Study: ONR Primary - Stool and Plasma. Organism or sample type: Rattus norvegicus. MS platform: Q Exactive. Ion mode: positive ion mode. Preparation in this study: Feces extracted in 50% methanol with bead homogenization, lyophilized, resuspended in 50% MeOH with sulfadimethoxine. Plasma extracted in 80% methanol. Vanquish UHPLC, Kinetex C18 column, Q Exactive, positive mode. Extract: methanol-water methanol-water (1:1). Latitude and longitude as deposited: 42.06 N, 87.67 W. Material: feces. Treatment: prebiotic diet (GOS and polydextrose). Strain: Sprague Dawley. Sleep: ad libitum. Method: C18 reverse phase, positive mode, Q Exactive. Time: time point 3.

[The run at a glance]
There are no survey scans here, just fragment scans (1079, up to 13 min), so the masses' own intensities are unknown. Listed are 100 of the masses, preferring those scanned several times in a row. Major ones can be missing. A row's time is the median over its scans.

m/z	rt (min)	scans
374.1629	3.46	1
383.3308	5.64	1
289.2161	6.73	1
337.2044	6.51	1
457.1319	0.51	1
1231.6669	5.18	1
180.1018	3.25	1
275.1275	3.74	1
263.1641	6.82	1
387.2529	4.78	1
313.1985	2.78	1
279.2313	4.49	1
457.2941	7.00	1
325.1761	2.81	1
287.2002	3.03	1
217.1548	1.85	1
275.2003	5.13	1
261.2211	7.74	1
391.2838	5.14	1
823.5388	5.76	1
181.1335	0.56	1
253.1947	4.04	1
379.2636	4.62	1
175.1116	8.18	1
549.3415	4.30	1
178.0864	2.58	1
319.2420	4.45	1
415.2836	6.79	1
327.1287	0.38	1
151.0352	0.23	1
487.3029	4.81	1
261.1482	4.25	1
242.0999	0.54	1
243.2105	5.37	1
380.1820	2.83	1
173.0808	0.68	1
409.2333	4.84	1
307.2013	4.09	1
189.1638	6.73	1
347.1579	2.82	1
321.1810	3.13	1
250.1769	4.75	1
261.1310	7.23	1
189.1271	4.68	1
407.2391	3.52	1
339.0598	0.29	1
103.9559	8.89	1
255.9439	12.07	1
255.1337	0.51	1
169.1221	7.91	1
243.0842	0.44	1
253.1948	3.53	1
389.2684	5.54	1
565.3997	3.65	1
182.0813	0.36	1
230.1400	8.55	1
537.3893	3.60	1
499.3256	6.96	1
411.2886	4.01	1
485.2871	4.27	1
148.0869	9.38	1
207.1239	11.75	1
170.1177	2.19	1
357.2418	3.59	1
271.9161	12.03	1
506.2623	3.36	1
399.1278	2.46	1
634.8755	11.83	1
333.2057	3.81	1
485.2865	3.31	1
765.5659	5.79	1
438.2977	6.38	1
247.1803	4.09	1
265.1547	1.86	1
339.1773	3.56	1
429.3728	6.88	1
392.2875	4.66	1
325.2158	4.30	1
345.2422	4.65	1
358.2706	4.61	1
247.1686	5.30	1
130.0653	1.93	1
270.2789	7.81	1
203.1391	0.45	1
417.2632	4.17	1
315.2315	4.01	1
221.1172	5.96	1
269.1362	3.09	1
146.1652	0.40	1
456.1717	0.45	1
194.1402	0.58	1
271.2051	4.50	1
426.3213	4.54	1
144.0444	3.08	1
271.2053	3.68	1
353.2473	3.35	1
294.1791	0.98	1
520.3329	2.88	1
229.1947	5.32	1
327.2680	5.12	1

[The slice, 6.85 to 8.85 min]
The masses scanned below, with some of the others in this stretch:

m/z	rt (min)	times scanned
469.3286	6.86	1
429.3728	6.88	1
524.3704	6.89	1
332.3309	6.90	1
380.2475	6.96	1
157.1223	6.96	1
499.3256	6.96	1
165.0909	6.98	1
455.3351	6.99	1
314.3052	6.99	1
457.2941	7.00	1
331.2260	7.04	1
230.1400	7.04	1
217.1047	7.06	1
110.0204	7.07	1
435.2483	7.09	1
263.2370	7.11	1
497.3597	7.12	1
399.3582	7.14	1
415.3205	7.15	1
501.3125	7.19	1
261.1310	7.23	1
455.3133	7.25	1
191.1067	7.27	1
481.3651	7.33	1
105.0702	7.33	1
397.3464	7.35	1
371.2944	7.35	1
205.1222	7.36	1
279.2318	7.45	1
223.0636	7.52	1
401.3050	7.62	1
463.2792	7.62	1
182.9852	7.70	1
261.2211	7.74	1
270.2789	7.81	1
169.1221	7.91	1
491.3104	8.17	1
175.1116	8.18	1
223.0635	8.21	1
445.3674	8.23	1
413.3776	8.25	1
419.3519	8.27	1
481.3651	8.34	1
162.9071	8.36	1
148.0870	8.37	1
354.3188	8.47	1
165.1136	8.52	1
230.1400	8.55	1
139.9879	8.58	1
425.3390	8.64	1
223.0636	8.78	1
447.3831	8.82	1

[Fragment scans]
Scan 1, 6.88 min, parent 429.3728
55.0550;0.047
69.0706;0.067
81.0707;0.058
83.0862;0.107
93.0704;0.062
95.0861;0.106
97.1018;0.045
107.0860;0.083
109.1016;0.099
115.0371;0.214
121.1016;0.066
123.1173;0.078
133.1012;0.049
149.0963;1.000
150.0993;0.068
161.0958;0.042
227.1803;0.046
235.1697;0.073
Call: The ion is C29H49O2+. Likely class: Prenol lipids.
Possible structures for C29H48O2 [M+H]+ (probability):
  CC(=CCCC(C)CCCC1(C)CCc2c(C)c(O)c(C)c(C)c2O1)CCCC(C)C 0.10
  Cc1cc(C)c2c(c1C)OC(C)(CCCC(C)CCCC(C)CCCC1(C)CO1)CC2 (in silico) 0.03
  none of these 0.87
Assigned peaks:
  m/z 235.1697 C15H23O2+
  m/z 227.1803 C17H23+
  m/z 161.0958 C11H13O+
  m/z 149.0963 C10H13O+
  m/z 133.1012 C10H13+
  m/z 123.1173 C9H15+
  m/z 121.1016 C9H13+
  m/z 109.1016 C8H13+
  m/z 107.0860 C8H11+
  m/z 97.1018 C7H13+
  m/z 95.0861 C7H11+
  m/z 93.0704 C7H9+
  m/z 83.0862 C6H11+
  m/z 81.0707 C6H9+
  m/z 69.0706 C5H9+
  m/z 55.0550 C4H7+

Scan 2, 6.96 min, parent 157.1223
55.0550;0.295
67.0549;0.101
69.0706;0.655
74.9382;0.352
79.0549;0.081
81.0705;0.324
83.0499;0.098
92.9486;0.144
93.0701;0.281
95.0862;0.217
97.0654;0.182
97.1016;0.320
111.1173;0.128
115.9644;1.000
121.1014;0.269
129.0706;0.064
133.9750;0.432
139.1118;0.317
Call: The ion is C9H17O2+. This scan alone may not settle the call.
Possible structures for C9H16O2 [M+H]+ (probability):
  Delta-nonalactone, CCCCC1CCCC(=O)O1 0.32
  -Nonanolactone, CCCCCC1CCC(=O)O1 0.08
  3-Methyl-4-octanolide, CCCCC1OC(=O)CC1C 0.07
  4-hexyloxetan-2-one, CCCCCCC1CC(=O)O1 0.03
  none of these 0.50
Assigned peaks:
  m/z 139.1118 C9H15O+ (H2O lost)
  m/z 121.1014 C9H13+ (2 H2O lost)
  m/z 111.1173 C8H15+ (CH2O2 lost)
  m/z 97.1016 C7H13+ (C2H4O2 lost)
  m/z 97.0654 C6H9O+ (C3H8O lost)
  m/z 95.0862 C7H11+ (C2H6O2 lost)
  m/z 93.0701 C7H9+
  m/z 83.0499 C5H7O+ (C4H10O lost)
  m/z 81.0705 C6H9+ (C3H8O2 lost)
  m/z 79.0549 C6H7+
  m/z 69.0706 C5H9+ (C4H8O2 lost)
  m/z 67.0549 C5H7+ (C4H10O2 lost)
  m/z 55.0550 C4H7+

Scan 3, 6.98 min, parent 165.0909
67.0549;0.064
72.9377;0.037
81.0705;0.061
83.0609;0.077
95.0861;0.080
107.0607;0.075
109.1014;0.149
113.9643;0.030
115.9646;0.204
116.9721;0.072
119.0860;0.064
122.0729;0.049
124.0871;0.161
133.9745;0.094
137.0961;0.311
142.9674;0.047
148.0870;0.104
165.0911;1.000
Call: Tentative composition C10H13O2+.

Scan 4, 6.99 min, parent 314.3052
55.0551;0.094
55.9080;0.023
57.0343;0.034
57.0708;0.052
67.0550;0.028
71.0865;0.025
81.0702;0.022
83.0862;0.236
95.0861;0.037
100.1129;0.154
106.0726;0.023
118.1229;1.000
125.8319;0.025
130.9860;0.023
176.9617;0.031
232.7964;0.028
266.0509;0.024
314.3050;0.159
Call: Tentative composition C19H40NO2+.
Assigned peaks:
  m/z 314.3050 C19H40NO2+ precursor
  m/z 118.1229 C6H16NO+
  m/z 100.1129 C6H14N+
  m/z 83.0862 C6H11+
  m/z 57.0708 C4H9+
  m/z 55.0551 C4H7+

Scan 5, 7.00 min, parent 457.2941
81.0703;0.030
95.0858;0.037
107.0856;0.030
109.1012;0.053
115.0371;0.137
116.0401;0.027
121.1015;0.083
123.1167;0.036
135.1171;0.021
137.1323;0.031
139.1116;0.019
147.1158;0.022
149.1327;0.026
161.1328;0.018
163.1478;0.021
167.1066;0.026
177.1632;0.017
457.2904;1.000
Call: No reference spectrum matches. Formula: undetermined. By mass alone: 161.1328 C12H17+, 149.1327 C11H17+, 139.1116 C9H15O+, 137.1323 C10H17+, 135.1171 C10H15+, 123.1167 C9H15+, 121.1015 C9H13+, 109.1012 C8H13+, 107.0856 C8H11+, 95.0858 C7H11+, 81.0703 C6H9+.

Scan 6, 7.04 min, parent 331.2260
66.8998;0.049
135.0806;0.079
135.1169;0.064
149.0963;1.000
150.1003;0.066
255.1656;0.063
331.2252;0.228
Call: Tentative composition C21H31O3+.
Possible structures for C21H30O3 [M+H]+ (probability):
  Totarol-19-Carboxylic Acid, Methyl Ester, COC(=O)C1(C)CCCC2(C)c3ccc(O)c(C(C)C)c3CCC12 0.05
  COC(=O)C1(C)CCCC2(C)Oc3ccc(C(C)C)cc3CCC21 0.04
  COC(=O)C1(C)CCCC2(C)c3cc(O)c(C(C)C)cc3CCC12 0.04
  none of these 0.87
Assigned peaks:
  m/z 331.2252 C21H31O3+ precursor
  m/z 149.0963 C10H13O+
  m/z 135.1169 C10H15+
  m/z 135.0806 C9H11O+

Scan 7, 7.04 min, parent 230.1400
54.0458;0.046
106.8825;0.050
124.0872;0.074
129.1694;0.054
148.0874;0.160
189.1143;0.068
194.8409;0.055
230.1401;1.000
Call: The ion is C12H16N5+. This scan alone may not settle the call.
Assigned peaks:
  m/z 230.1401 C12H16N5+ precursor
  m/z 189.1143 C10H13N4+ (C2H3N lost)
  m/z 148.0874 C8H10N3+ (C4H6N2 lost)
  m/z 124.0872 C6H10N3+

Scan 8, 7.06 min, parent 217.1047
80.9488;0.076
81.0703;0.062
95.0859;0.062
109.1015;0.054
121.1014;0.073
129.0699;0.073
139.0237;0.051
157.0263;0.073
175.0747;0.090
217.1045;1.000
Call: Reads as inorganic or metal-containing ion. This scan alone may not settle the call.

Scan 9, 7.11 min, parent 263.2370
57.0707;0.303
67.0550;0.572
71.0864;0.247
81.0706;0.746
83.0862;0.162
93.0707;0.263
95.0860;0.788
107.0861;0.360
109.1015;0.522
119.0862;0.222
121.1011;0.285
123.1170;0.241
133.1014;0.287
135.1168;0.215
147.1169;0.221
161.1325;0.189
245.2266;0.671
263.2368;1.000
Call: The ion is C18H31O+. Likely class: Fatty Acyls.
Assigned peaks:
  m/z 263.2368 C18H31O+ precursor
  m/z 245.2266 C18H29+ (H2O lost)
  m/z 161.1325 C12H17+
  m/z 147.1169 C11H15+
  m/z 135.1168 C10H15+
  m/z 133.1014 C10H13+
  m/z 123.1170 C9H15+
  m/z 121.1011 C9H13+
  m/z 119.0862 C9H11+
  m/z 109.1015 C8H13+
  m/z 107.0861 C8H11+
  m/z 95.0860 C7H11+
  m/z 93.0707 C7H9+
  m/z 83.0862 C6H11+
  m/z 81.0706 C6H9+
  m/z 71.0864 C5H11+
  m/z 67.0550 C5H7+
  m/z 57.0707 C4H9+

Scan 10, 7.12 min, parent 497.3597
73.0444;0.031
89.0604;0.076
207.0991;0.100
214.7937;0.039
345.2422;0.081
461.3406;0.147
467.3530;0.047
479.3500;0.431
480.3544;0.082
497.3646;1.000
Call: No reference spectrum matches. Candidate ion formulas, none certain: C30H50NaO4+ 0.77. Top candidate: [M+Na]+ of C30H50O4. If C30H50NaO4+: fragments: 479.3500 C30H48NaO3+, 345.2422 C22H33O3+, 207.0991 C10H16NaO3+. Precursor loses H2O to 479.3500, 2 H2O to 461.3406.

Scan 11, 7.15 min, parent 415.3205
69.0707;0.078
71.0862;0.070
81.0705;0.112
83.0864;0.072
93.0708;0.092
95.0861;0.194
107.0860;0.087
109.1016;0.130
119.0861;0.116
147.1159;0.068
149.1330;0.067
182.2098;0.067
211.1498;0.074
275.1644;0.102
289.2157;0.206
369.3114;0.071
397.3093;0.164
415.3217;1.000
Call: The ion is C27H43O3+.
Possible structures for C27H42O3 [M+H]+ (probability):
  5alpha,9alpha-epidioxy-cholesta-6,8(14)-dien-3beta-ol, CC(C)CCCC(C)C1CCC2=C3C=CC45CC(O)CCC4(C)C3(CCC21C)OO5 0.13
  CC(C)CCCC1C(=O)OCC23CC=C4C(CCC5CC(O)CCC45C)C2CCC13 0.08
  delta7-Dafachronic acid, CC(CCCC(C)C1CCC2C3=CCC4CC(=O)CCC4(C)C3CCC21C)C(=O)O 0.07
  CC(C)CCCC(C)C1CCC2C3C(=O)C(=O)C4=CC(O)CCC4(C)C3CCC12C 0.04
  none of these 0.68
Assigned peaks:
  m/z 415.3217 C27H43O3+ precursor
  m/z 275.1644 C17H23O3+
  m/z 149.1330 C11H17+
  m/z 119.0861 C9H11+
  m/z 109.1016 C8H13+
  m/z 107.0860 C8H11+
  m/z 95.0861 C7H11+
  m/z 93.0708 C7H9+
  m/z 83.0864 C6H11+
  m/z 81.0705 C6H9+
  m/z 71.0862 C5H11+
  m/z 69.0707 C5H9+

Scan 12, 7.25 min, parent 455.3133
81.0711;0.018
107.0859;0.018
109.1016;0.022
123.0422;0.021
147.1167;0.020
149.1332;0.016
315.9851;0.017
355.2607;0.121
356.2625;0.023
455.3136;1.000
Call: Likely formula C27H44O4 ([M+Na]+, ion C27H44NaO4+).
Assigned peaks:
  m/z 455.3136 C27H44NaO4+ precursor
  m/z 355.2607 C22H36NaO2+
  m/z 149.1332 C11H17+
  m/z 147.1167 C11H15+
  m/z 123.0422 C5H8NaO2+
  m/z 109.1016 C8H13+
  m/z 107.0859 C8H11+

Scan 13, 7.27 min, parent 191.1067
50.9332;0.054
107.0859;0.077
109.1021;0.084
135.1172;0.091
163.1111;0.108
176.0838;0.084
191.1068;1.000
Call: The ion is C12H15O2+.
Possible structures for C12H14O2 [M+H]+ (probability):
  C=C(C)CC1=CC(=O)C(C)=C(C)C1=O 0.12
  O=CC1=CC2CCCC2C2CC12C=O 0.07
  2,4,6,7-tetramethyl-1-benzofuran-3-one, Cc1cc(C)c2c(c1C)OC(C)C2=O 0.04
  2-cyclopentyl-6-methylcyclohexa-2,5-diene-1,4-dione, CC1=CC(=O)C=C(C2CCCC2)C1=O 0.03
  none of these 0.74
Assigned peaks:
  m/z 191.1068 C12H15O2+ precursor
  m/z 176.0838 C11H12O2+•
  m/z 135.1172 C10H15+ (C2O2 lost)
  m/z 109.1021 C8H13+ (C4H2O2 lost)
  m/z 107.0859 C8H11+ (C4H4O2 lost)

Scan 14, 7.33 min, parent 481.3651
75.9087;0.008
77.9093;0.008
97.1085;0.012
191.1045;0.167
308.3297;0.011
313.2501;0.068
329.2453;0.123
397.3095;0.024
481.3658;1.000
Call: Likely formula C30H50O3 ([M+Na]+, ion C30H50NaO3+).
Assigned peaks:
  m/z 481.3658 C30H50NaO3+ precursor
  m/z 329.2453 C20H34NaO2+
  m/z 313.2501 C20H34NaO+
  m/z 191.1045 C10H16NaO2+

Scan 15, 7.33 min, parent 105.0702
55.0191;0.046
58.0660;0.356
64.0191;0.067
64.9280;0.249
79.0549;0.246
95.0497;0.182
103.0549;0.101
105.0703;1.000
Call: The ion is C8H9+.

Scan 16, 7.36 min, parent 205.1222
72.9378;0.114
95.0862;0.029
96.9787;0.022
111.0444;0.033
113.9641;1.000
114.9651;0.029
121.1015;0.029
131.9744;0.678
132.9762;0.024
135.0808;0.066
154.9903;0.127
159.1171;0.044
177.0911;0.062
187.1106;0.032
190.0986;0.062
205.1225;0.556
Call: Reads as inorganic or metal-containing ion.

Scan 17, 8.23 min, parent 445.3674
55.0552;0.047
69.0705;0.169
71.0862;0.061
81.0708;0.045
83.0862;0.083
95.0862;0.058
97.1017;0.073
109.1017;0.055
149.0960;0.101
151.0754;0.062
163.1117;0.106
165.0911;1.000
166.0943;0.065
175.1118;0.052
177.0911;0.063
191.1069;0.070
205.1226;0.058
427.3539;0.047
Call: The ion is C29H49O3+.
Assigned peaks:
  m/z 205.1226 C13H17O2+
  m/z 191.1069 C12H15O2+
  m/z 177.0911 C11H13O2+
  m/z 175.1118 C12H15O+
  m/z 165.0911 C10H13O2+
  m/z 163.1117 C11H15O+
  m/z 151.0754 C9H11O2+
  m/z 149.0960 C10H13O+
  m/z 109.1017 C8H13+
  m/z 97.1017 C7H13+
  m/z 95.0862 C7H11+
  m/z 83.0862 C6H11+
  m/z 81.0708 C6H9+
  m/z 71.0862 C5H11+
  m/z 69.0705 C5H9+
  m/z 55.0552 C4H7+

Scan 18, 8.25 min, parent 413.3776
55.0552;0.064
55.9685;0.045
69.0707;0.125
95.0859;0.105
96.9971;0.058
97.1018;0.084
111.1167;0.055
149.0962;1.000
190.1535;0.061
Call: Likely formula C29H48O ([M+H]+, ion C29H49O+). Likely class: Prenol lipids.
Possible structures for C29H48O [M+H]+ (probability):
  CC(C)=CCCC(C)CCCC(C)CCCC1(C)CCc2c(C)cc(C)c(C)c2O1 (in silico) 0.10
  none of these 0.90
Assigned peaks:
  m/z 149.0962 C10H13O+
  m/z 111.1167 C8H15+
  m/z 97.1018 C7H13+
  m/z 95.0859 C7H11+
  m/z 69.0707 C5H9+
  m/z 55.0552 C4H7+

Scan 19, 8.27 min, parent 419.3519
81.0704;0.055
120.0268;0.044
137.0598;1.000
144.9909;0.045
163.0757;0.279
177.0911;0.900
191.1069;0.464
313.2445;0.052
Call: The ion is C27H47O3+. Likely class: Prenol lipids.
Assigned peaks:
  m/z 191.1069 C12H15O2+
  m/z 177.0911 C11H13O2+
  m/z 163.0757 C10H11O2+
  m/z 137.0598 C8H9O2+
  m/z 81.0704 C6H9+

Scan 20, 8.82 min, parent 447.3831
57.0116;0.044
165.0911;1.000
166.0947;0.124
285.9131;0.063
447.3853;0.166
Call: The ion is C29H51O3+. Likely class: Prenol lipids.
Possible structures for C29H50O3 [M+H]+ (probability):
  13-hydroxy-alpha-tocopherol, Cc1c(C)c2c(c(C)c1O)CCC(C)(CCCC(C)CCCC(C)CCCC(C)CO)O2 0.27
  Tocopherylquinone, CC1=C(C)C(=O)C(CCC(C)(O)CCCC(C)CCCC(C)CCCC(C)C)=C(C)C1=O 0.10
  Cc1c(C)c2c(c(C)c1O)CCC(C)(CCCC(C)CC(O)CC(C)CCCC(C)C)O2 0.09
  Cc1c(C)c2c(c(C)c1O)CCC(C)(CCCC(C)CCCC(C)CCCC(C)(C)O)O2 0.09
  Cc1c(C)c2c(c(C)c1O)CCC(C)(COCCC(C)CCCC(C)CCCC(C)C)O2 0.05
  none of these 0.40
Assigned peaks:
  m/z 447.3853 C29H51O3+ precursor
  m/z 165.0911 C10H13O2+

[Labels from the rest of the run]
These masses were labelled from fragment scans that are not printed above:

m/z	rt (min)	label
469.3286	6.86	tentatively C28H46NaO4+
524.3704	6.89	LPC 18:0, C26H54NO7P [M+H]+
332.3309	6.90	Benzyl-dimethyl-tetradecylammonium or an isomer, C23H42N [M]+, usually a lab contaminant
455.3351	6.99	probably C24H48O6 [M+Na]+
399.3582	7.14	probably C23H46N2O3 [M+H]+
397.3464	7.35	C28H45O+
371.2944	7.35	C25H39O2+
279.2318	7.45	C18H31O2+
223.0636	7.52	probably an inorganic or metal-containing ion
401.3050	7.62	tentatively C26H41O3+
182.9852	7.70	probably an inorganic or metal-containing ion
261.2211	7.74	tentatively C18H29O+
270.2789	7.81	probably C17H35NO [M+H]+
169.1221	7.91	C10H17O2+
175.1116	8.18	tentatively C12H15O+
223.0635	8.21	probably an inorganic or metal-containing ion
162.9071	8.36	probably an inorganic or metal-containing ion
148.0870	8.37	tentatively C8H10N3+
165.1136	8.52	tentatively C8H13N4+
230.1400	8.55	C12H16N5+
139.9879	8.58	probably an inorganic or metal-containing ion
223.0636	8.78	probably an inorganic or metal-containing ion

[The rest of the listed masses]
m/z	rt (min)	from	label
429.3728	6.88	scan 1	C29H49O2+
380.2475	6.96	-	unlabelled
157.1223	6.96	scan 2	probably C9H17O2+
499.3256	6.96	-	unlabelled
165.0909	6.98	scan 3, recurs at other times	tentatively C10H13O2+ (perhaps background, or a peak's tail)
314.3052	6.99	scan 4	tentatively C19H40NO2+
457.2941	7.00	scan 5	unlabelled
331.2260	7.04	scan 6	tentatively C21H31O3+
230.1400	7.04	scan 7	probably C12H16N5+
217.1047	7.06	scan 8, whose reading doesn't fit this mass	unlabelled
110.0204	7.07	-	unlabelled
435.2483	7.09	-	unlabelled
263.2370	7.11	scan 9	C18H31O+
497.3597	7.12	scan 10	unlabelled
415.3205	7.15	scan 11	C27H43O3+
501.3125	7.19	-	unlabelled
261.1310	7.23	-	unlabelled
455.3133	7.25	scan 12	probably C27H44O4 [M+Na]+
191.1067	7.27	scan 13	C12H15O2+
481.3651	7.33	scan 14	probably C30H50O3 [M+Na]+
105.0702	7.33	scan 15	probably C8H9+
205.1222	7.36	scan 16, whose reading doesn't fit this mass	unlabelled
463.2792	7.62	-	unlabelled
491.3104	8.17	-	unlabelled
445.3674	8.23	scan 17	C29H49O3+
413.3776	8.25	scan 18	probably C29H48O [M+H]+
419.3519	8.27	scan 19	C27H47O3+
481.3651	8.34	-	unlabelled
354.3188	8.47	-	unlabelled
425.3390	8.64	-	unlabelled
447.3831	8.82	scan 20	C29H51O3+